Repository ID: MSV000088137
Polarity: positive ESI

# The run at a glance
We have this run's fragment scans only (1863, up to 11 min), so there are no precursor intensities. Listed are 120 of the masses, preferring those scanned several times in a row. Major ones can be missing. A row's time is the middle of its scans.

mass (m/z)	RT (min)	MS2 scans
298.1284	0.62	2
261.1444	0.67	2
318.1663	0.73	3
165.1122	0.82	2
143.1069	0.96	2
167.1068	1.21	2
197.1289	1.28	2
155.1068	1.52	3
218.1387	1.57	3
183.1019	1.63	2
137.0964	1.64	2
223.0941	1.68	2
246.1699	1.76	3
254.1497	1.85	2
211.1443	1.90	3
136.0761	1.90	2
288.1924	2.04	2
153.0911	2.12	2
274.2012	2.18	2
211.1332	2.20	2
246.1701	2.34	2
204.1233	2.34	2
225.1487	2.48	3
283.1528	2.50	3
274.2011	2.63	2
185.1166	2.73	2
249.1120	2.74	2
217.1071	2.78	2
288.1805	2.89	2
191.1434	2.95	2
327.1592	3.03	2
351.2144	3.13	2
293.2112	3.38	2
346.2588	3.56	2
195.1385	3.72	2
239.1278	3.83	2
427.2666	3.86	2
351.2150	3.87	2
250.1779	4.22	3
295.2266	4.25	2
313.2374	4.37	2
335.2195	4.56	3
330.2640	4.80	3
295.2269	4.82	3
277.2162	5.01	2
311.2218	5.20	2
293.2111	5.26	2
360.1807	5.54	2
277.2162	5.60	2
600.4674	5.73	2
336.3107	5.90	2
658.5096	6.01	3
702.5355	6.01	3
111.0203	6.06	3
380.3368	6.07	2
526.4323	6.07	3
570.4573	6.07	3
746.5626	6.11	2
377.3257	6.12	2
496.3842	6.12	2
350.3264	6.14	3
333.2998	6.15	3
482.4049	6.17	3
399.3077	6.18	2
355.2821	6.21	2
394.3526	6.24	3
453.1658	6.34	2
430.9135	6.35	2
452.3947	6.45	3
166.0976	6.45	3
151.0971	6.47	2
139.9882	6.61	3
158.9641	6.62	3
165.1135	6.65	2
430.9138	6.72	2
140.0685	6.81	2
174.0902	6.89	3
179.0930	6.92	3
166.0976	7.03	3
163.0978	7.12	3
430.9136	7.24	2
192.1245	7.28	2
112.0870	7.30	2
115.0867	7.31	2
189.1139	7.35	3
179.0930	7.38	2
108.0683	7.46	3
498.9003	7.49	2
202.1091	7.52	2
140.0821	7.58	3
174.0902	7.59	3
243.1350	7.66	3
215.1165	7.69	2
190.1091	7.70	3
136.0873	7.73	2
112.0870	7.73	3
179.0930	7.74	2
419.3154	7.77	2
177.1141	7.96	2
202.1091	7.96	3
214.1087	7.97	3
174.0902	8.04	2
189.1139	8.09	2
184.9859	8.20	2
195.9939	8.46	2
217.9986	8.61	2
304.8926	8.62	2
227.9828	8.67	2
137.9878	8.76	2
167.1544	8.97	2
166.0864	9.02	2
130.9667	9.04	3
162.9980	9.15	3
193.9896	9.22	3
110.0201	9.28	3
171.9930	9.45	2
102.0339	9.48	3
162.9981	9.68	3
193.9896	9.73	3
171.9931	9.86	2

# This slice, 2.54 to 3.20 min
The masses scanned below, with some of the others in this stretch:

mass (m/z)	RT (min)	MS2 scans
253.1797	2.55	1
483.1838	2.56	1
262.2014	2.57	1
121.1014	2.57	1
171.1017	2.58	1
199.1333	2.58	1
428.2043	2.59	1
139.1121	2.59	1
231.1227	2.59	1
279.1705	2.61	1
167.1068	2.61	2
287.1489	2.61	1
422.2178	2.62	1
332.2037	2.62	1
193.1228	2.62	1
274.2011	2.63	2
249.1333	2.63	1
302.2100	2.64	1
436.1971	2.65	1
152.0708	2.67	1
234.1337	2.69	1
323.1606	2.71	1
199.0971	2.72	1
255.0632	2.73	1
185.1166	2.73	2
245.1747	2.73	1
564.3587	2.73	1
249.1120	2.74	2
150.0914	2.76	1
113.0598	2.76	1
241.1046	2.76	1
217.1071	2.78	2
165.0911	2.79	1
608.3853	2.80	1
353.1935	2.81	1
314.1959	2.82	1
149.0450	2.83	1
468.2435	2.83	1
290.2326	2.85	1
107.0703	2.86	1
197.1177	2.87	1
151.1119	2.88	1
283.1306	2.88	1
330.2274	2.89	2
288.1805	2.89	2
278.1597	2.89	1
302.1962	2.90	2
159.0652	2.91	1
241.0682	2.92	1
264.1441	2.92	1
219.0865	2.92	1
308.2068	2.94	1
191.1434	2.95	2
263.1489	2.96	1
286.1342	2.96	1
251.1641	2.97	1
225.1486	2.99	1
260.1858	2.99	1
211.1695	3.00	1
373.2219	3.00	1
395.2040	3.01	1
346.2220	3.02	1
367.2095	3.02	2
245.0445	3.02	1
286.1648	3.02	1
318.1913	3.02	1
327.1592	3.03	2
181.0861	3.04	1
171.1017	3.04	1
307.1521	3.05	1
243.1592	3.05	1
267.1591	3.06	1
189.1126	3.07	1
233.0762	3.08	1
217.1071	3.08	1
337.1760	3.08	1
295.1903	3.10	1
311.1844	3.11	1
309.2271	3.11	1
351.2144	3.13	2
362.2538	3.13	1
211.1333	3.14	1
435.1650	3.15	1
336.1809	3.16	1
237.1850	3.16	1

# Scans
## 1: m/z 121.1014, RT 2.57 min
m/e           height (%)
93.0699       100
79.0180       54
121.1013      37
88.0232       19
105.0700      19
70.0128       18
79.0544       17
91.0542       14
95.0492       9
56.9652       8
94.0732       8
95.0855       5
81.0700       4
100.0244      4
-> The ion is C9H13+. (p = 0.93).
Annotated peaks: m/z 79.0544 C6H7+ loss of C3H6; m/z 91.0542 C7H7+ loss of C2H6; m/z 93.0699 C7H9+ loss of C2H4; m/z 95.0855 C7H11+ loss of C2H2; m/z 105.0700 C8H9+ loss of CH4; m/z 121.1013 C9H13+ precursor

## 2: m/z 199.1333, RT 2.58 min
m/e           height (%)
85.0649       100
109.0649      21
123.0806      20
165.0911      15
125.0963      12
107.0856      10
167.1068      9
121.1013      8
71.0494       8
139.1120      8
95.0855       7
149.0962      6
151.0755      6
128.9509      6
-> C11H19O3+; most likely C11H18O3 as [M+H]+. No structure assigned. (p = 0.92).
Annotated peaks: m/z 71.0494 C4H7O+; m/z 85.0649 C5H9O+; m/z 95.0855 C7H11+; m/z 107.0856 C8H11+ loss of C3H8O3; m/z 109.0649 C7H9O+ loss of C4H10O2; m/z 121.1013 C9H13+ loss of C2H6O3; m/z 123.0806 C8H11O+ loss of C3H8O2; m/z 125.0963 C8H13O+ loss of C3H6O2; m/z 139.1120 C9H15O+ loss of C2H4O2; m/z 149.0962 C10H13O+; m/z 151.0755 C9H11O2+; m/z 165.0911 C10H13O2+; m/z 167.1068 C10H15O2+ loss of CH4O

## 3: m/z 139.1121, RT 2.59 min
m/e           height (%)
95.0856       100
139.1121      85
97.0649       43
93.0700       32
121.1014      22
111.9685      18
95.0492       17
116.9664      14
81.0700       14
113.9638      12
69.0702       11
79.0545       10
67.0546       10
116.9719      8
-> The ion is C9H15O+. (p = 1.00).
Annotated peaks: m/z 67.0546 C5H7+ loss of C4H8O; m/z 69.0702 C5H9+ loss of C4H6O; m/z 79.0545 C6H7+ loss of C3H8O; m/z 81.0700 C6H9+ loss of C3H6O; m/z 93.0700 C7H9+ loss of C2H6O; m/z 95.0492 C6H7O+ loss of C3H8; m/z 95.0856 C7H11+ loss of C2H4O; m/z 97.0649 C6H9O+ loss of C3H6; m/z 121.1014 C9H13+ loss of H2O; m/z 139.1121 C9H15O+ precursor

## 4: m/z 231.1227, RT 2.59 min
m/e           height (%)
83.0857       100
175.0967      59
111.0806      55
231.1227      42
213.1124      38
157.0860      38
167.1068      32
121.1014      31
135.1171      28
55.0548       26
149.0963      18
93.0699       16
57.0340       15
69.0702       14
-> The ion is C11H19O5+. (p = 1.00).
Annotated peaks: m/z 55.0548 C4H7+; m/z 57.0340 C3H5O+; m/z 69.0702 C5H9+; m/z 83.0857 C6H11+; m/z 93.0699 C7H9+; m/z 111.0806 C7H11O+; m/z 121.1014 C9H13+; m/z 135.1171 C10H15+ loss of CH4O5; m/z 149.0963 C10H13O+; m/z 157.0860 C8H13O3+ loss of C3H6O2; m/z 167.1068 C10H15O2+ loss of CH2O2 + H2O; m/z 175.0967 C8H15O4+ loss of C3H4O; m/z 213.1124 C11H17O4+ loss of H2O; m/z 231.1227 C11H19O5+ precursor

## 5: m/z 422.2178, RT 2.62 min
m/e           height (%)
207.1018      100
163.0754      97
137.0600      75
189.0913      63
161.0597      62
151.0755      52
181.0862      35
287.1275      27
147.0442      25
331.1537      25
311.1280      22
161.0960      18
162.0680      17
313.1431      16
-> C22H32NO7+; most likely C22H28O7 as [M+NH4]+. No structure assigned. (p = 0.97).
Annotated peaks: m/z 137.0600 C8H9O2+; m/z 147.0442 C9H7O2+; m/z 151.0755 C9H11O2+; m/z 161.0597 C10H9O2+; m/z 161.0960 C11H13O+; m/z 162.0680 C10H10O2+•; m/z 163.0754 C10H11O2+; m/z 181.0862 C10H13O3+; m/z 189.0913 C12H13O2+; m/z 207.1018 C12H15O3+; m/z 287.1275 C17H19O4+; m/z 311.1280 C19H19O4+; m/z 313.1431 C19H21O4+; m/z 331.1537 C19H23O5+ loss of C3H9NO2

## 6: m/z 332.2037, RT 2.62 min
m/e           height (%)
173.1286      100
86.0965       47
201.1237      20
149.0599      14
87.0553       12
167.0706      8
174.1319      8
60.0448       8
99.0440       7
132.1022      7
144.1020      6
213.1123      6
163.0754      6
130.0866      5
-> By mass alone: 132.1022 C6H14NO2+, 99.0440 C5H7O2+, 87.0553 C3H7N2O+, 86.0965 C5H12N+, 60.0448 C2H6NO+. Commonly read as 86.0965 (leucine or isoleucine immonium), though other structures fit.

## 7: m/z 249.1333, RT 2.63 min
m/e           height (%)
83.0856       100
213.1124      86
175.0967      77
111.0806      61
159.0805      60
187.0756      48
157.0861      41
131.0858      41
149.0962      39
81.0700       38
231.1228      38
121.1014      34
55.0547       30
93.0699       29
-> Tentatively the lipid MG 8:1;O2 (C11H20O6, [M+H]+). (p = 0.54).
Annotated peaks: m/z 55.0547 C4H7+; m/z 81.0700 C6H9+; m/z 83.0856 C6H11+; m/z 93.0699 C7H9+; m/z 111.0806 C7H11O+; m/z 121.1014 C9H13+; m/z 131.0858 C10H11+; m/z 149.0962 C10H13O+; m/z 157.0861 C8H13O3+ loss of C3H8O3; m/z 159.0805 C11H11O+; m/z 175.0967 C8H15O4+ loss of C3H6O2; m/z 213.1124 C11H17O4+ loss of 2 H2O; m/z 231.1228 C11H19O5+ loss of H2O

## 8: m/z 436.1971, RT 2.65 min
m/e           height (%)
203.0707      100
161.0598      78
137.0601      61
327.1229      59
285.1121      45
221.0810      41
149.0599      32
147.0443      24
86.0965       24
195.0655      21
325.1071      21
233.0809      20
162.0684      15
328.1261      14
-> The ion is C22H30NO8+. (p = 0.94).
Annotated peaks: m/z 137.0601 C8H9O2+; m/z 147.0443 C9H7O2+; m/z 149.0599 C9H9O2+; m/z 161.0598 C10H9O2+; m/z 162.0684 C10H10O2+•; m/z 195.0655 C10H11O4+; m/z 203.0707 C12H11O3+; m/z 221.0810 C12H13O4+; m/z 233.0809 C13H13O4+; m/z 285.1121 C17H17O4+; m/z 325.1071 C19H17O5+; m/z 327.1229 C19H19O5+

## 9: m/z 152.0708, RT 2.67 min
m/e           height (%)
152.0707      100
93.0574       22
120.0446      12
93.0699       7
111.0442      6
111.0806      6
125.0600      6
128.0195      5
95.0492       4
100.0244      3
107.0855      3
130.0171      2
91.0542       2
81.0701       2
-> C8H10NO2+; most likely C8H9NO2 as [M+H]+. No structure assigned. (p = 0.96).
Ranked candidates for C8H9NO2 [M+H]+: Methyl 3-aminobenzoate, COC(=O)c1cccc(N)c1 0.16; Methyl 4-aminobenzoate, COC(=O)c1ccc(N)cc1 0.06; something else 0.78
Annotated peaks: m/z 81.0701 C6H9+ loss of C2HNO2; m/z 91.0542 C7H7+ loss of CH3NO2; m/z 93.0574 C6H7N+•; m/z 93.0699 C7H9+ loss of CHNO2; m/z 95.0492 C6H7O+ loss of C2H3NO; m/z 111.0442 C6H7O2+ loss of C2H3N; m/z 120.0446 C7H6NO+ loss of CH4O; m/z 125.0600 C7H9O2+ loss of HCN; m/z 152.0707 C8H10NO2+ precursor

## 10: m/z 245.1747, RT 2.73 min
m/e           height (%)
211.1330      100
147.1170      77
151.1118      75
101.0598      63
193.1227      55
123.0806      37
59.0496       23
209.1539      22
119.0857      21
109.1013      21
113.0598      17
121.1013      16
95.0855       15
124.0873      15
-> C13H25O4+; most likely C13H24O4 as [M+H]+. No structure assigned. (p = 0.92).
Annotated peaks: m/z 59.0496 C3H7O+; m/z 95.0855 C7H11+; m/z 101.0598 C5H9O2+; m/z 109.1013 C8H13+; m/z 113.0598 C6H9O2+; m/z 119.0857 C9H11+; m/z 121.1013 C9H13+; m/z 123.0806 C8H11O+; m/z 147.1170 C11H15+; m/z 151.1118 C10H15O+; m/z 193.1227 C12H17O2+; m/z 209.1539 C13H21O2+ loss of 2 H2O; m/z 211.1330 C12H19O3+

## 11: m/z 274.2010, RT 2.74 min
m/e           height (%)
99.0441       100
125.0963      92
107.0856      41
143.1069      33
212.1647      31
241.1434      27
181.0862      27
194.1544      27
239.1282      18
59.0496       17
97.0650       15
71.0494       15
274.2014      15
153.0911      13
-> Tentative composition C14H28NO4+. (p = 0.89).
Annotated peaks: m/z 59.0496 C3H7O+; m/z 71.0494 C4H7O+; m/z 97.0650 C6H9O+; m/z 99.0441 C5H7O2+; m/z 107.0856 C8H11+; m/z 125.0963 C8H13O+; m/z 143.1069 C8H15O2+; m/z 194.1544 C12H20NO+; m/z 212.1647 C12H22NO2+ loss of C2H6O2; m/z 274.2014 C14H28NO4+ precursor

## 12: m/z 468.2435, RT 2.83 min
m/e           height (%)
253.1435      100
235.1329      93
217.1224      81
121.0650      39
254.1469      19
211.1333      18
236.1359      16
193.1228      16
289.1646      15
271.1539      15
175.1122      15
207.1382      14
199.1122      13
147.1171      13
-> C20H38NO11+; most likely C20H34O11 as [M+NH4]+. No structure assigned. (p = 0.97).
Annotated peaks: m/z 121.0650 C8H9O+; m/z 147.1171 C11H15+; m/z 175.1122 C12H15O+; m/z 193.1228 C12H17O2+; m/z 199.1122 C14H15O+; m/z 207.1382 C13H19O2+; m/z 211.1333 C12H19O3+; m/z 217.1224 C14H17O2+; m/z 235.1329 C14H19O3+; m/z 253.1435 C14H21O4+; m/z 271.1539 C14H23O5+; m/z 289.1646 C14H25O6+

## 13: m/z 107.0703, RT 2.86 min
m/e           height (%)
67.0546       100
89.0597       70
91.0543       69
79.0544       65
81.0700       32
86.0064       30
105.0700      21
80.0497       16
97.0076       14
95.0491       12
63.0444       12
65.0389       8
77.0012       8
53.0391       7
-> C4H11O3+; most likely C4H10O3 as [M+H]+. No structure assigned. Some main peaks are unassigned, so the spectrum may be mixed.

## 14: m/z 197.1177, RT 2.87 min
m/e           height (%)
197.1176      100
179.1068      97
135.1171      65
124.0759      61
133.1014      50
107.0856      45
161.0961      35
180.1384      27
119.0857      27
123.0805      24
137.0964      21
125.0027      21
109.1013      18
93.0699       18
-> The ion is C11H17O3+. (p = 1.00).
Annotated peaks: m/z 93.0699 C7H9+; m/z 107.0856 C8H11+ loss of C3H6O3; m/z 109.1013 C8H13+ loss of C3H4O3; m/z 119.0857 C9H11+ loss of C2H6O3; m/z 123.0805 C8H11O+ loss of C3H6O2; m/z 133.1014 C10H13+ loss of CH2O2 + H2O; m/z 135.1171 C10H15+ loss of CH2O3; m/z 137.0964 C9H13O+ loss of C2H4O2; m/z 161.0961 C11H13O+ loss of 2 H2O; m/z 179.1068 C11H15O2+ loss of H2O; m/z 197.1176 C11H17O3+ precursor

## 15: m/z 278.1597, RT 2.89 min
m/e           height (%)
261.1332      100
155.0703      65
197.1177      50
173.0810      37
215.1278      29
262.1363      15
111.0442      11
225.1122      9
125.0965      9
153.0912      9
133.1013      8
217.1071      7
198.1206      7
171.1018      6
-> C12H24NO6+; most likely C12H20O6 as [M+NH4]+. No structure assigned. (p = 0.99).
Annotated peaks: m/z 111.0442 C6H7O2+; m/z 125.0965 C8H13O+; m/z 133.1013 C10H13+; m/z 153.0912 C9H13O2+; m/z 171.1018 C9H15O3+; m/z 173.0810 C8H13O4+; m/z 197.1177 C11H17O3+; m/z 215.1278 C11H19O4+ loss of CH5NO2; m/z 217.1071 C10H17O5+ loss of C2H7NO; m/z 225.1122 C12H17O4+ loss of 2 H2O + NH3; m/z 261.1332 C12H21O6+ loss of NH3

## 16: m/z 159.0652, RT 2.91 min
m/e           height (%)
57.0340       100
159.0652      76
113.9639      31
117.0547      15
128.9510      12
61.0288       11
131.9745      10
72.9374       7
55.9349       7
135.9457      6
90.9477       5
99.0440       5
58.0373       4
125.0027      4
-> The ion is C7H11O4+. (p = 0.93).
Ranked candidates: [(E)-3-acetyloxyprop-2-enyl] acetate, CC(=O)OC=CCOC(C)=O as [M+H]+ 0.04; 2-acetyloxyprop-1-enyl acetate, CC(=O)OC=C(C)OC(C)=O as [M+H]+ 0.04; Glyceryl diacetate, CC(=O)OCC(CO)OC(C)=O as [M+H-H2O]+ 0.04; something else 0.88
Annotated peaks: m/z 57.0340 C3H5O+; m/z 61.0288 C2H5O2+ loss of C5H6O2; m/z 99.0440 C5H7O2+ loss of C2H4O2; m/z 117.0547 C5H9O3+ loss of C2H2O; m/z 159.0652 C7H11O4+ precursor

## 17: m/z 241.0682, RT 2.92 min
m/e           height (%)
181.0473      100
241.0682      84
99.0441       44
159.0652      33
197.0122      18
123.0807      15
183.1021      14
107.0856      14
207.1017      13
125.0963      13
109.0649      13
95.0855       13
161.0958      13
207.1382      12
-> The ion is C9H14NaO6+. (p = 0.91).
Ranked candidates for C9H14O6 [M+Na]+: triacetin, CC(=O)OCC(COC(C)=O)OC(C)=O 0.25; 3-acetyloxy-2-(acetyloxymethyl)-2-methylpropanoic acid, CC(=O)OCC(C)(COC(C)=O)C(=O)O 0.04; something else 0.71
Annotated peaks: m/z 95.0855 C7H11+; m/z 99.0441 C5H7O2+; m/z 109.0649 C7H9O+; m/z 123.0807 C8H11O+; m/z 159.0652 C7H11O4+ loss of C2H3NaO2; m/z 181.0473 C7H10NaO4+ loss of C2H4O2; m/z 241.0682 C9H14NaO6+ precursor

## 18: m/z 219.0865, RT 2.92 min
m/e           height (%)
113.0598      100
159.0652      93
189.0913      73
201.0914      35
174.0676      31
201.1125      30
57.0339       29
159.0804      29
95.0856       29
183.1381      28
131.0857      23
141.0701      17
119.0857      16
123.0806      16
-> [M+H]+ of C9H14O6; best candidate, uncertain: triacetin, CC(=O)OCC(COC(C)=O)OC(C)=O.

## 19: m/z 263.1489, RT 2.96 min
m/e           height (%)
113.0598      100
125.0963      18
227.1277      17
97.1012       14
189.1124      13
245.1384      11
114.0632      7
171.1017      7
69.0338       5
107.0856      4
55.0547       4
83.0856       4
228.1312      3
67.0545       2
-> C12H23O6+; most likely C12H22O6 as [M+H]+. No structure assigned. (p = 0.99).
Annotated peaks: m/z 69.0338 C4H5O+; m/z 97.1012 C7H13+; m/z 113.0598 C6H9O2+; m/z 125.0963 C8H13O+; m/z 171.1017 C9H15O3+ loss of C3H8O3; m/z 189.1124 C9H17O4+ loss of C3H6O2; m/z 227.1277 C12H19O4+ loss of 2 H2O; m/z 245.1384 C12H21O5+ loss of H2O

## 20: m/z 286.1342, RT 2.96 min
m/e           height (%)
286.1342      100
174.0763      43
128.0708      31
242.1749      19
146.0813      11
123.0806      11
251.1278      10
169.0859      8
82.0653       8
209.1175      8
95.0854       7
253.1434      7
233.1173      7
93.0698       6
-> By mass alone: 95.0854 C7H11+, 93.0698 C7H9+, 82.0653 C5H8N+.

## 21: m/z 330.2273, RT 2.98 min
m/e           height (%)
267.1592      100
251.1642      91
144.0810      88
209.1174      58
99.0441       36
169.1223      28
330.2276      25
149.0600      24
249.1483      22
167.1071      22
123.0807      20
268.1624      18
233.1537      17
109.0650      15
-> The ion is C17H32NO5+. (p = 0.95).
Annotated peaks: m/z 99.0441 C5H7O2+; m/z 109.0650 C7H9O+; m/z 123.0807 C8H11O+; m/z 149.0600 C9H9O2+; m/z 167.1071 C10H15O2+; m/z 169.1223 C10H17O2+; m/z 233.1537 C15H21O2+; m/z 249.1483 C15H21O3+; m/z 251.1642 C15H23O3+; m/z 267.1592 C15H23O4+; m/z 330.2276 C17H32NO5+ precursor

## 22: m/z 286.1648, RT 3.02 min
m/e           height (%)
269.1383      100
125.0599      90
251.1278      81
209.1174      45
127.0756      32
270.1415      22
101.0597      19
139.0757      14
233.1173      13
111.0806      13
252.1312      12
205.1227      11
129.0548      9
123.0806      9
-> C14H24NO5+; most likely C14H20O5 as [M+NH4]+. No structure assigned. (p = 0.97).
Ranked candidates for C14H20O5 [M+NH4]+: CC1(C2CCC(C3(C)CCC(=O)O3)O2)CCC(=O)O1 0.47; something else 0.53
Annotated peaks: m/z 101.0597 C5H9O2+; m/z 111.0806 C7H11O+; m/z 123.0806 C8H11O+; m/z 125.0599 C7H9O2+; m/z 127.0756 C7H11O2+; m/z 129.0548 C6H9O3+; m/z 139.0757 C8H11O2+; m/z 205.1227 C13H17O2+; m/z 209.1174 C12H17O3+ loss of C2H7NO2; m/z 233.1173 C14H17O3+ loss of 2 H2O + NH3; m/z 251.1278 C14H19O4+ loss of H2O + NH3; m/z 269.1383 C14H21O5+ loss of NH3

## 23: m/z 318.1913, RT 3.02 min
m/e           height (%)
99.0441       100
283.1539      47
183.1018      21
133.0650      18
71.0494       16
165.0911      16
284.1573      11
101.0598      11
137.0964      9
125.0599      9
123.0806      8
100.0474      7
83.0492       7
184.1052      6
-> C15H28NO6+; most likely C15H24O6 as [M+NH4]+. No structure assigned. (p = 0.93).
Annotated peaks: m/z 71.0494 C4H7O+; m/z 83.0492 C5H7O+; m/z 99.0441 C5H7O2+; m/z 101.0598 C5H9O2+; m/z 123.0806 C8H11O+; m/z 125.0599 C7H9O2+; m/z 133.0650 C9H9O+; m/z 137.0964 C9H13O+; m/z 165.0911 C10H13O2+; m/z 183.1018 C10H15O3+; m/z 283.1539 C15H23O5+ loss of H2O + NH3

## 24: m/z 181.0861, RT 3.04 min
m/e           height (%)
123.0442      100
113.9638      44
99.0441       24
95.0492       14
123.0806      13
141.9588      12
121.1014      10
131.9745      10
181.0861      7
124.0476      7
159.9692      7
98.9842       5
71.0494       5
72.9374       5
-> The ion is C10H13O3+. (p = 0.99).
Annotated peaks: m/z 71.0494 C4H7O+; m/z 95.0492 C6H7O+ loss of C4H6O2; m/z 99.0441 C5H7O2+ loss of C5H6O; m/z 123.0442 C7H7O2+ loss of C3H6O; m/z 123.0806 C8H11O+ loss of C2H2O2; m/z 181.0861 C10H13O3+ precursor

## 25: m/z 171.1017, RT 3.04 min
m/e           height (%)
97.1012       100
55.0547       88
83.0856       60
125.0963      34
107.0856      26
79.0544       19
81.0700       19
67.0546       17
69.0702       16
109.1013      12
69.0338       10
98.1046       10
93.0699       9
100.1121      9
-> The ion is C9H15O3+. (p = 1.00). Likely class: Lactones.
Annotated peaks: m/z 55.0547 C4H7+; m/z 67.0546 C5H7+; m/z 69.0338 C4H5O+; m/z 69.0702 C5H9+; m/z 79.0544 C6H7+ loss of C3H8O3; m/z 81.0700 C6H9+ loss of C3H6O3; m/z 83.0856 C6H11+ loss of C3H4O3; m/z 93.0699 C7H9+ loss of C2H6O3; m/z 97.1012 C7H13+ loss of C2H2O3; m/z 107.0856 C8H11+ loss of CH2O2 + H2O; m/z 109.1013 C8H13+ loss of CH2O3; m/z 125.0963 C8H13O+ loss of CH2O2

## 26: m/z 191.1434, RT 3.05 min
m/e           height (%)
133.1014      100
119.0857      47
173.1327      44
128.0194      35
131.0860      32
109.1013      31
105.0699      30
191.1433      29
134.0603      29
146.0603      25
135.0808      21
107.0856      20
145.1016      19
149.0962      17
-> The ion is C13H19O+. (p = 1.00).
Annotated peaks: m/z 105.0699 C8H9+ loss of C5H10O; m/z 107.0856 C8H11+ loss of C5H8O; m/z 109.1013 C8H13+ loss of C5H6O; m/z 119.0857 C9H11+ loss of C4H8O; m/z 131.0860 C10H11+ loss of C3H8O; m/z 133.1014 C10H13+ loss of C3H6O; m/z 135.0808 C9H11O+ loss of C4H8; m/z 145.1016 C11H13+ loss of C2H6O; m/z 149.0962 C10H13O+ loss of C3H6; m/z 173.1327 C13H17+ loss of H2O; m/z 191.1433 C13H19O+ precursor

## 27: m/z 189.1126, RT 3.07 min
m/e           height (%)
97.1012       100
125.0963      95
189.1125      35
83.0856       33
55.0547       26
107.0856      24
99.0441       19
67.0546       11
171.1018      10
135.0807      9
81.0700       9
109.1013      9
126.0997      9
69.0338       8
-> [M+H]+ of Azelaic acid (C9H16O4); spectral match. O=C(O)CCCCCCCC(=O)O. Belongs to Fatty Acyls.
Annotated peaks: m/z 55.0547 C4H7+; m/z 67.0546 C5H7+; m/z 69.0338 C4H5O+; m/z 81.0700 C6H9+; m/z 83.0856 C6H11+; m/z 97.1012 C7H13+ loss of C2H4O4; m/z 107.0856 C8H11+; m/z 109.1013 C8H13+ loss of CH4O4; m/z 125.0963 C8H13O+ loss of CH2O2 + H2O; m/z 135.0807 C9H11O+ loss of 3 H2O; m/z 171.1018 C9H15O3+ loss of H2O; m/z 189.1125 C9H17O4+ precursor

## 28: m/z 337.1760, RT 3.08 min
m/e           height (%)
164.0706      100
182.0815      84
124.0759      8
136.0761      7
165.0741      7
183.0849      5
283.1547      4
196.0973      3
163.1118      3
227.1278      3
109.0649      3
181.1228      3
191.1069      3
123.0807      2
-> Tentative composition C17H25N2O5+. This scan alone may not settle the call. (p = 0.73).
Annotated peaks: m/z 124.0759 C7H10NO+; m/z 136.0761 C8H10NO+; m/z 164.0706 C9H10NO2+; m/z 182.0815 C9H12NO3+; m/z 283.1547 C15H23O5+ loss of C2H2N2

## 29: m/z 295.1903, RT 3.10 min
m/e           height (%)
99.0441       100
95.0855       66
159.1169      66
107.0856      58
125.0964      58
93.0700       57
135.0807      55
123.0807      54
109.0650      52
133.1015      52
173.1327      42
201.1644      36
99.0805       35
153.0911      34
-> C17H27O4+; most likely C17H26O4 as [M+H]+. No structure assigned. (p = 0.80).
Annotated peaks: m/z 93.0700 C7H9+; m/z 95.0855 C7H11+; m/z 99.0441 C5H7O2+; m/z 99.0805 C6H11O+; m/z 107.0856 C8H11+; m/z 109.0650 C7H9O+; m/z 123.0807 C8H11O+; m/z 125.0964 C8H13O+; m/z 133.1015 C10H13+; m/z 135.0807 C9H11O+; m/z 153.0911 C9H13O2+; m/z 159.1169 C12H15+; m/z 173.1327 C13H17+; m/z 201.1644 C15H21+ loss of C2H6O4

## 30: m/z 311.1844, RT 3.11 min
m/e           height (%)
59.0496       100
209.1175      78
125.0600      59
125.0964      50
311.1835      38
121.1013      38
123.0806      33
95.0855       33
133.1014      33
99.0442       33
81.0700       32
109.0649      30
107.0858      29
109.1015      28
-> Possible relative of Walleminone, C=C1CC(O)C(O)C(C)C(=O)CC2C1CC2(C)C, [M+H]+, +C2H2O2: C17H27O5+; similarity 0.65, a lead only. Candidate ion formulas, none certain: C17H27O5+ 0.88. If C17H27O5+: fragment formulas: 209.1175 C12H17O3+, 133.1014 C10H13+, 125.0964 C8H13O+, 125.0600 C7H9O2+, 123.0806 C8H11O+, 121.1013 C9H13+, 109.1015 C8H13+, 109.0649 C7H9O+, 107.0858 C8H11+, 99.0442 C5H7O2+, 95.0855 C7H11+, 81.0700 C6H9+, 59.0496 C3H7O+.

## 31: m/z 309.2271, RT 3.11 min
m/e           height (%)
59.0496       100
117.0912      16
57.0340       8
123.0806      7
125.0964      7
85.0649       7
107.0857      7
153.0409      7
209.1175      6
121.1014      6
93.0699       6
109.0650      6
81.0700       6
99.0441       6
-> C15H33O6+; most likely C15H32O6 as [M+H]+. No structure assigned. (p = 0.99). Likely class: Organooxygen compounds.
Annotated peaks: m/z 57.0340 C3H5O+; m/z 59.0496 C3H7O+; m/z 81.0700 C6H9+; m/z 85.0649 C5H9O+; m/z 93.0699 C7H9+; m/z 99.0441 C5H7O2+; m/z 107.0857 C8H11+; m/z 109.0650 C7H9O+; m/z 117.0912 C6H13O2+; m/z 121.1014 C9H13+; m/z 123.0806 C8H11O+; m/z 125.0964 C8H13O+

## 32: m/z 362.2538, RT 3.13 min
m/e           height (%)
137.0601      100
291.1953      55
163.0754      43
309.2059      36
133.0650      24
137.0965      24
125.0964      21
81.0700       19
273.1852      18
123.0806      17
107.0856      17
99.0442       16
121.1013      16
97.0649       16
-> C18H36NO6+; most likely C18H32O6 as [M+NH4]+. No structure assigned. (p = 0.95).
Ranked candidates for C18H32O6 [M+NH4]+: delta14-9-PhytoF, CCC(O)C=CC(O)C1CC(O)C(CCCCCCCC(=O)O)O1 0.10; delta14-10-PhytoF, CCC(O)C=CC1OC(C(O)CCCCCCCC(=O)O)CC1O 0.09; something else 0.81
Annotated peaks: m/z 81.0700 C6H9+; m/z 97.0649 C6H9O+; m/z 99.0442 C5H7O2+; m/z 107.0856 C8H11+; m/z 121.1013 C9H13+; m/z 123.0806 C8H11O+; m/z 125.0964 C8H13O+; m/z 133.0650 C9H9O+; m/z 137.0601 C8H9O2+; m/z 137.0965 C9H13O+; m/z 163.0754 C10H11O2+; m/z 273.1852 C18H25O2+; m/z 291.1953 C18H27O3+; m/z 309.2059 C18H29O4+ loss of 2 H2O + NH3

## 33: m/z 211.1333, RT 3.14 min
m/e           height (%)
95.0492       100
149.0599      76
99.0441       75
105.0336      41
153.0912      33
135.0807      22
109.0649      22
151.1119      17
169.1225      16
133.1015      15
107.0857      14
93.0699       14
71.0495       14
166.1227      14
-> The ion is C12H19O3+. (p = 1.00).
Annotated peaks: m/z 71.0495 C4H7O+; m/z 93.0699 C7H9+; m/z 95.0492 C6H7O+; m/z 99.0441 C5H7O2+; m/z 105.0336 C7H5O+; m/z 107.0857 C8H11+; m/z 109.0649 C7H9O+; m/z 133.1015 C10H13+ loss of C2H6O3; m/z 135.0807 C9H11O+ loss of C3H8O2; m/z 149.0599 C9H9O2+; m/z 151.1119 C10H15O+ loss of C2H4O2; m/z 153.0912 C9H13O2+ loss of C3H6O; m/z 169.1225 C10H17O2+ loss of C2H2O

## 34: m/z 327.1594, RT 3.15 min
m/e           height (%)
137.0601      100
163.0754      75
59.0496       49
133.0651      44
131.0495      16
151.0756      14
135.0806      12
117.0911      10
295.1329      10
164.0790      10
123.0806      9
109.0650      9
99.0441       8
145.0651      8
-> The ion is C20H23O4+. (p = 1.00).
Annotated peaks: m/z 59.0496 C3H7O+; m/z 99.0441 C5H7O2+; m/z 109.0650 C7H9O+; m/z 117.0911 C6H13O2+; m/z 123.0806 C8H11O+; m/z 131.0495 C9H7O+; m/z 133.0651 C9H9O+; m/z 135.0806 C9H11O+; m/z 137.0601 C8H9O2+; m/z 145.0651 C10H9O+; m/z 151.0756 C9H11O2+; m/z 163.0754 C10H11O2+; m/z 295.1329 C19H19O3+ loss of CH4O

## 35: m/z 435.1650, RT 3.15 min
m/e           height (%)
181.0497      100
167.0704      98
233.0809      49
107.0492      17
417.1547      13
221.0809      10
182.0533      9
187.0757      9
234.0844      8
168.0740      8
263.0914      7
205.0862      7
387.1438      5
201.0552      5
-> C22H27O9+; most likely C22H26O9 as [M+H]+. No structure assigned. (p = 0.98). Likely class: Furanoid lignans.
Ranked candidates for C22H26O9 [M+H]+: Ciwujiatone, COc1cc(C(=O)C2COC(c3cc(OC)c(O)c(OC)c3)C2CO)cc(OC)c1O 0.45; COc1cc(C2OCC3C2COC3(O)c2cc(OC)c(O)c(OC)c2)cc(OC)c1O (in silico) 0.03; something else 0.52
Annotated peaks: m/z 107.0492 C7H7O+; m/z 167.0704 C9H11O3+; m/z 181.0497 C9H9O4+; m/z 187.0757 C12H11O2+; m/z 201.0552 C12H9O3+; m/z 205.0862 C12H13O3+; m/z 221.0809 C12H13O4+; m/z 233.0809 C13H13O4+; m/z 263.0914 C14H15O5+; m/z 387.1438 C21H23O7+ loss of CH4O2; m/z 417.1547 C22H25O8+ loss of H2O

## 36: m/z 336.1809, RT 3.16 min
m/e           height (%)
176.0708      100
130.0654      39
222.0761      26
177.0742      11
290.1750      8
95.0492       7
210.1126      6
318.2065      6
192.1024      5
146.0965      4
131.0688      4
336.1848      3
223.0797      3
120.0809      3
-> C18H26NO5+; most likely C18H25NO5 as [M+H]+. No structure assigned. (p = 0.98). Likely class: Carboxylic acids and derivatives.
Ranked candidates for C18H25NO5 [M+H]+: CCCCCC(=O)CC(NC(Cc1ccccc1)C(=O)O)C(=O)O (in silico) 0.17; something else 0.83
Annotated peaks: m/z 95.0492 C6H7O+; m/z 130.0654 C9H8N+; m/z 176.0708 C10H10NO2+; m/z 192.1024 C11H14NO2+; m/z 210.1126 C11H16NO3+; m/z 222.0761 C11H12NO4+; m/z 290.1750 C17H24NO3+ loss of CH2O2; m/z 336.1848 C18H26NO5+ precursor

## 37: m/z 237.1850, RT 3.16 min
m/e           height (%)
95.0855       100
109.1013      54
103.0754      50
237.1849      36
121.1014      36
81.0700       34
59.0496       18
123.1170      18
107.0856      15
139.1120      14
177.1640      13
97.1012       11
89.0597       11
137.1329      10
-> C15H25O2+; most likely C15H24O2 as [M+H]+. No structure assigned. (p = 0.84).
Annotated peaks: m/z 59.0496 C3H7O+; m/z 81.0700 C6H9+; m/z 95.0855 C7H11+; m/z 97.1012 C7H13+; m/z 103.0754 C5H11O2+; m/z 107.0856 C8H11+; m/z 109.1013 C8H13+; m/z 121.1014 C9H13+; m/z 123.1170 C9H15+; m/z 137.1329 C10H17+; m/z 139.1120 C9H15O+ loss of C6H10O; m/z 177.1640 C13H21+ loss of C2H4O2; m/z 237.1849 C15H25O2+ precursor

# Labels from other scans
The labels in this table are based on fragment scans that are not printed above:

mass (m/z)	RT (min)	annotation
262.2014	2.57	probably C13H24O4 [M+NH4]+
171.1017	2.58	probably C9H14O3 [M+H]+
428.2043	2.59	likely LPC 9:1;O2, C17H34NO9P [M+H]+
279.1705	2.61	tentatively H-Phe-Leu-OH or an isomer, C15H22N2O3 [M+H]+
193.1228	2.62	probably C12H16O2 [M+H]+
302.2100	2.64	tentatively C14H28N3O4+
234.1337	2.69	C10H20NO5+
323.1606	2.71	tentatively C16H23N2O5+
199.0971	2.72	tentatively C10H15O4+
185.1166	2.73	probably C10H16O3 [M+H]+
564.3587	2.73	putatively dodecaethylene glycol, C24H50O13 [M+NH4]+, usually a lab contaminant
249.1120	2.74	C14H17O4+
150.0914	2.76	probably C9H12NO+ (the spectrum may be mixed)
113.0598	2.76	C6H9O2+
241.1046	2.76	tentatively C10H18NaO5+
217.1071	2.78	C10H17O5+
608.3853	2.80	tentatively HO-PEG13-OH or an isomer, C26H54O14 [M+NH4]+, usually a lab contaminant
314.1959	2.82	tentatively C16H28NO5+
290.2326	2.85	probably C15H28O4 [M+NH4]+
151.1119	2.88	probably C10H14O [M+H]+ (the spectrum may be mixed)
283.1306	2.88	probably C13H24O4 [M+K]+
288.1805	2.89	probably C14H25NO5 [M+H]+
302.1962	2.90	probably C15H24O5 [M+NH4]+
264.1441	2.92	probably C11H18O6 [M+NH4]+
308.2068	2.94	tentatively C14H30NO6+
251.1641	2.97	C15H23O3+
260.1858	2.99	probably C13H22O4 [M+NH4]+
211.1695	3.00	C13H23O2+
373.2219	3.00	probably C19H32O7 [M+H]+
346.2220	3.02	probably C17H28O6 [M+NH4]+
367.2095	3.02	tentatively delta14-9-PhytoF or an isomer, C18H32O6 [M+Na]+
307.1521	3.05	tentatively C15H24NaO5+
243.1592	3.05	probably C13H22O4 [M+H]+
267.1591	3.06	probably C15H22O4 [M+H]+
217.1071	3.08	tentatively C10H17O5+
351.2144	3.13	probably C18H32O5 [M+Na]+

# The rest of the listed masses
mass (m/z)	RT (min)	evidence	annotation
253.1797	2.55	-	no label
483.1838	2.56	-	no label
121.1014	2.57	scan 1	C9H13+
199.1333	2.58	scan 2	probably C11H18O3 [M+H]+
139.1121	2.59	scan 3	C9H15O+
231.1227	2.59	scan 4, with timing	probably [M+H-H2O]+ of the molecule that gives 249.1333 (tentatively MG 8:1;O2)
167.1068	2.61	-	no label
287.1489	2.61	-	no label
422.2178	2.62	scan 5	probably C22H28O7 [M+NH4]+
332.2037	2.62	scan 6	no label
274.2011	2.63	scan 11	tentatively C14H28NO4+
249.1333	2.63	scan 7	tentatively MG 8:1;O2, C11H20O6 [M+H]+
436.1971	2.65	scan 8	C22H30NO8+
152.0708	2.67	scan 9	probably C8H9NO2 [M+H]+
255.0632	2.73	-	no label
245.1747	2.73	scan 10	probably C13H24O4 [M+H]+
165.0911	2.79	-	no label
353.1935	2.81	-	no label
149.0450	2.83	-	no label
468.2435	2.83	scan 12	probably C20H34O11 [M+NH4]+
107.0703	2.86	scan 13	probably C4H10O3 [M+H]+ (the spectrum may be mixed)
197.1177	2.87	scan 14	C11H17O3+
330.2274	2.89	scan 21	C17H32NO5+
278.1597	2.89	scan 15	probably C12H20O6 [M+NH4]+
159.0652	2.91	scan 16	C7H11O4+
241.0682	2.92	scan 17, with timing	probably [M+Na]+ of the molecule that gives 219.0865 (tentatively triacetin)
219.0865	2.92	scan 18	tentatively triacetin, C9H14O6 [M+H]+
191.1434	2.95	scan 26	C13H19O+
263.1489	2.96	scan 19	probably C12H22O6 [M+H]+
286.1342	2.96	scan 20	no label
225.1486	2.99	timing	probably [M+H-H2O]+ of the molecule that gives 260.1858 (C13H22O4)
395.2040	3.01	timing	probably [M+Na]+ of the molecule that gives 373.2219 (C19H32O7)
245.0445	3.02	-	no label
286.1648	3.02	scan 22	probably C14H20O5 [M+NH4]+
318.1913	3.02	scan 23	probably C15H24O6 [M+NH4]+
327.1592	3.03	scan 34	C20H23O4+
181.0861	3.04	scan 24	C10H13O3+
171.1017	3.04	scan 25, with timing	probably [M+H-H2O]+ of the molecule that gives 189.1126 (putatively Azelaic acid)
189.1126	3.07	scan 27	putatively Azelaic acid, C9H16O4 [M+H]+
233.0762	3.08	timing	probably [M+2Na-H]+ of the molecule that gives 189.1126 (putatively Azelaic acid)
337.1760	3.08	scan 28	tentatively C17H25N2O5+
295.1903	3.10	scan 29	probably C17H26O4 [M+H]+
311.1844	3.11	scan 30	no label
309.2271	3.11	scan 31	probably C15H32O6 [M+H]+
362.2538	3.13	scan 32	probably C18H32O6 [M+NH4]+
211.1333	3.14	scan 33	C12H19O3+
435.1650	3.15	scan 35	probably C22H26O9 [M+H]+
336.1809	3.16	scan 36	probably C18H25NO5 [M+H]+
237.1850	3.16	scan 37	probably C15H24O2 [M+H]+

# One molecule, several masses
- At 2.63 min, 2 masses probably come from one molecule, tentatively MG 8:1;O2 (C11H20O6): 249.1333 [M+H]+ and 231.1227 [M+H-H2O]+.
- At 2.92 min, 2 masses probably come from one molecule, tentatively triacetin (C9H14O6): 219.0865 [M+H]+ and 241.0682 [M+Na]+.
- At 2.99 min, 2 masses probably come from one molecule, C13H22O4: 260.1858 [M+NH4]+ and 225.1486 [M+H-H2O]+.
- At 3.00 min, 2 masses probably come from one molecule, C19H32O7: 373.2219 [M+H]+ and 395.2040 [M+Na]+.
- At 3.07 min, 3 masses probably come from one molecule, putatively Azelaic acid (C9H16O4): 189.1126 [M+H]+, 171.1017 [M+H-H2O]+ and 233.0762 [M+2Na-H]+.